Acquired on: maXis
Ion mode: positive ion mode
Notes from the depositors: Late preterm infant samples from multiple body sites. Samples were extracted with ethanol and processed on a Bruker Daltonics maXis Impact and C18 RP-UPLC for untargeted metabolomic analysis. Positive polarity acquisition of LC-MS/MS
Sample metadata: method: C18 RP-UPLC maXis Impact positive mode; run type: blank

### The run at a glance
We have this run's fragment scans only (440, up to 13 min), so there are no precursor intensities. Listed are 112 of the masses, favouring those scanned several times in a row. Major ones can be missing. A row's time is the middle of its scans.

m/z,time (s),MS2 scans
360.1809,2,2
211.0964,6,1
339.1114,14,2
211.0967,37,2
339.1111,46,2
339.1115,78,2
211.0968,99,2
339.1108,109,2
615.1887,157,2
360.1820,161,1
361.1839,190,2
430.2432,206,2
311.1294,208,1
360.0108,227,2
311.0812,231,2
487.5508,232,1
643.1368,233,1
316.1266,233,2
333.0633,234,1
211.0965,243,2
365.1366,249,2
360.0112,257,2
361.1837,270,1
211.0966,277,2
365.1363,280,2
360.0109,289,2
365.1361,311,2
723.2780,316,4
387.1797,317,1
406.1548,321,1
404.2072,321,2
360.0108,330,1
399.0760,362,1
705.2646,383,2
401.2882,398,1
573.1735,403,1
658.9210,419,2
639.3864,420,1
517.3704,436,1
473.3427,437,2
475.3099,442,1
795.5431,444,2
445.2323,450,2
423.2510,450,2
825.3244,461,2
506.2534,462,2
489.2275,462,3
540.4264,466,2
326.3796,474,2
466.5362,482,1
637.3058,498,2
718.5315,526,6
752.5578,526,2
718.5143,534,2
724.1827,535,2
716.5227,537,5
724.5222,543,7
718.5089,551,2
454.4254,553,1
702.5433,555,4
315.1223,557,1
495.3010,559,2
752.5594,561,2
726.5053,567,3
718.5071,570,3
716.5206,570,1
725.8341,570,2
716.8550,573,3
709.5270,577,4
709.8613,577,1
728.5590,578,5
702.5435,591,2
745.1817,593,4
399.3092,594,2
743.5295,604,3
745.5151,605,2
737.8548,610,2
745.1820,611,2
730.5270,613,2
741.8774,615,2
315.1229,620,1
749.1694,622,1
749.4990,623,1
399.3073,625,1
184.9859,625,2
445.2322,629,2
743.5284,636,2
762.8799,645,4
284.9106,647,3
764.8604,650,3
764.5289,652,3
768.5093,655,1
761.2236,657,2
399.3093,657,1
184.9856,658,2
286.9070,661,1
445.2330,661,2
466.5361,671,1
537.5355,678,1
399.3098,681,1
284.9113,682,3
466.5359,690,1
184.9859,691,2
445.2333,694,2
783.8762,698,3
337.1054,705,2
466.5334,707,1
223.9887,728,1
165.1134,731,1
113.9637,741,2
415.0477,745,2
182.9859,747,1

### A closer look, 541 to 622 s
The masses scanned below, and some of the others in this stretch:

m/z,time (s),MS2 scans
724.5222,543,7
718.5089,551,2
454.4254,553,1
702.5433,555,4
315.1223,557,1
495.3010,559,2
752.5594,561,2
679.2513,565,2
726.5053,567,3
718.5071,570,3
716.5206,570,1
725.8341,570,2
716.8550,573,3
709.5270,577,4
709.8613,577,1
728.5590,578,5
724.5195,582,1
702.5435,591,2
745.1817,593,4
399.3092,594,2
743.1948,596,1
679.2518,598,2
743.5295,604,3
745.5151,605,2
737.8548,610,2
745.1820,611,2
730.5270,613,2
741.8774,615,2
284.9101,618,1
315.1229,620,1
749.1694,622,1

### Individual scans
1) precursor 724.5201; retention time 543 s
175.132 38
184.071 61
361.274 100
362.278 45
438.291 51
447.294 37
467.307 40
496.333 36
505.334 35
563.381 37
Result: Best ion formula, uncertain: C41H75NO7P+. A better scan would help confirm this. Estimated probability 0.73.
Assigned peaks: m/z 175.132 C9H19O3+ | m/z 361.274 C23H37O3+ | m/z 505.334 C26H50O7P+

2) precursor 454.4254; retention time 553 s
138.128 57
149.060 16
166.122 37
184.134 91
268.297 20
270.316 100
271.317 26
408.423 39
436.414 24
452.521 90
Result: [M+H]+ of C28H55NO3; a weak lead is 10-(octadecylamino)-10-oxodecanoic acid, CCCCCCCCCCCCCCCCCCNC(=O)CCCCCCCCC(=O)O or something close to it. Estimated probability 0.66. Likely class: Fatty Acyls.
Assigned peaks: m/z 138.128 C9H16N+ | m/z 166.122 C10H16NO+ | m/z 184.134 C10H18NO2+ | m/z 268.297 C18H38N+ (loss of C10H18O3) | m/z 270.316 C18H40N+ (loss of C10H16O3) | m/z 408.423 C27H54NO+ (loss of CH2O2) | m/z 436.414 C28H54NO2+ (loss of H2O)

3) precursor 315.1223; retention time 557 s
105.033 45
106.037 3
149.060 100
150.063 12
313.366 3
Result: [M+H]+ of C18H18O5; probably Diethylene glycol dibenzoate, O=C(OCCOCCOC(=O)c1ccccc1)c1ccccc1 or a near isomer. Estimated probability 0.89.
Assigned peaks: m/z 105.033 C7H5O+ | m/z 149.060 C9H9O2+ (loss of C9H10O3)
Structure candidates for C18H18O5 [M+H]+, most likely first: Diethylene glycol dibenzoate, O=C(OCCOCCOC(=O)c1ccccc1)c1ccccc1: 0.42 | not listed: 0.58

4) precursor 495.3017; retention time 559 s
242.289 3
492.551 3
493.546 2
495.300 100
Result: The ion is C29H45NaO3P+. Another ion of the same compound would help confirm this.

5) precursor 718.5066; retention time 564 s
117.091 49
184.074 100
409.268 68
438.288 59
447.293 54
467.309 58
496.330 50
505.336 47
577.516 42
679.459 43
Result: Formula candidates: C38H73NO9P+, score 0.15. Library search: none.

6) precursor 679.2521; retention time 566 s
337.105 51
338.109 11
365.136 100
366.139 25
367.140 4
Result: Formula candidates: C40H39O10+, score 0.15. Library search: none.

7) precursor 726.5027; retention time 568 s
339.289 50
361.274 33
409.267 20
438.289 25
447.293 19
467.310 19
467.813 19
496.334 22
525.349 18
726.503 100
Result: Best ion formula, uncertain: C40H73NO8P+. Estimated probability 0.53.
Assigned peaks: m/z 339.289 C21H39O3+ | m/z 361.274 C23H37O3+ | m/z 467.310 C23H48O7P+ | m/z 726.503 precursor

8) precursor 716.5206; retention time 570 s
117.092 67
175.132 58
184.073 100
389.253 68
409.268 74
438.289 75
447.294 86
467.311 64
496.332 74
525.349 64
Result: Best ion formula, uncertain: C39H75NO8P+. Estimated probability 0.56.
Assigned peaks: m/z 117.092 C6H13O2+ | m/z 175.132 C9H19O3+ | m/z 184.073 C5H15NO4P+ | m/z 467.311 C23H48O7P+

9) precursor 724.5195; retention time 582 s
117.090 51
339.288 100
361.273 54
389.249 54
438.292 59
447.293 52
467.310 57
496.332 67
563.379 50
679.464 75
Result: Best ion formula, uncertain: C41H75NO7P+. A better scan would help confirm this. Estimated probability 0.62.
Assigned peaks: m/z 117.090 C6H13O2+ | m/z 339.288 C21H39O3+ | m/z 361.273 C23H37O3+ | m/z 467.310 C23H48O7P+ | m/z 679.464 C39H68O7P+ (loss of C2H7N)

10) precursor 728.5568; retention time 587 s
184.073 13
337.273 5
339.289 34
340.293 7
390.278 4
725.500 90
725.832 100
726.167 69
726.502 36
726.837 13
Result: Best ion formula, uncertain: C41H79NO7P+. Some main peaks are unassigned, so the spectrum may be mixed.

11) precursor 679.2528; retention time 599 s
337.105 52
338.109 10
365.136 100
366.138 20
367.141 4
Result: Formula candidates: C40H39O10+, score 0.14. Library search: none.

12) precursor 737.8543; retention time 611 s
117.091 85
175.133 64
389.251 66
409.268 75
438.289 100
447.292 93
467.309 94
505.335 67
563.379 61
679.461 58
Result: Formula: undetermined. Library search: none.

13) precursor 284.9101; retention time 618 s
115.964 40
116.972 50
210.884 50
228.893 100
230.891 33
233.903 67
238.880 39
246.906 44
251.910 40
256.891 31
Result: Likely inorganic or metal-containing ion. Estimated probability 0.80.

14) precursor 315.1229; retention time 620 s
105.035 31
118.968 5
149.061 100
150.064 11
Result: [M+H]+ of C18H18O5; probably Diethylene glycol dibenzoate, O=C(OCCOCCOC(=O)c1ccccc1)c1ccccc1 or a near isomer. Estimated probability 0.89.
Assigned peaks: m/z 105.035 C7H5O+ | m/z 149.061 C9H9O2+ (loss of C9H10O3)
Structure candidates for C18H18O5 [M+H]+, most likely first: Diethylene glycol dibenzoate, O=C(OCCOCCOC(=O)c1ccccc1)c1ccccc1: 0.42 | not listed: 0.58

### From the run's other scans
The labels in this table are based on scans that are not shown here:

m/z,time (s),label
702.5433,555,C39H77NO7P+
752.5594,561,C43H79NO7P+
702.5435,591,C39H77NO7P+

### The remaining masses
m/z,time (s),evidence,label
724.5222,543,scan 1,tentatively C41H75NO7P+
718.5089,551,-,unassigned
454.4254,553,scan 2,"tentatively 10-(octadecylamino)-10-oxodecanoic acid or an isomer, C28H55NO3 [M+H]+, usually a lab contaminant"
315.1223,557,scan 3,"likely Diethylene glycol dibenzoate or an isomer, C18H18O5 [M+H]+, usually a lab contaminant"
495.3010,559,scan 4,probably C29H45NaO3P+
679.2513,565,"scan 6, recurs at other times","unassigned (perhaps background, or a peak's tail)"
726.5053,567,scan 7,tentatively C40H73NO8P+
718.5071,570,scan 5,unassigned
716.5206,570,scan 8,tentatively C39H75NO8P+
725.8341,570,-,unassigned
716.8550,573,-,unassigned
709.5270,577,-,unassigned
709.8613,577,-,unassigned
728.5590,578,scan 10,tentatively C41H79NO7P+ (the spectrum may be mixed)
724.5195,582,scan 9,tentatively C41H75NO7P+
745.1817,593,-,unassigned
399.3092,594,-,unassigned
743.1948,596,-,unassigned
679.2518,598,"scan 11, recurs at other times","unassigned (perhaps background, or a peak's tail)"
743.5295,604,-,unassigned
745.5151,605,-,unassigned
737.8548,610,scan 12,unassigned
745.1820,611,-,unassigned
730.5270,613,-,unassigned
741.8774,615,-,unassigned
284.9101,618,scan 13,probably an inorganic or metal-containing ion
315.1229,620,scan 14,"likely Diethylene glycol dibenzoate or an isomer, C18H18O5 [M+H]+, usually a lab contaminant"
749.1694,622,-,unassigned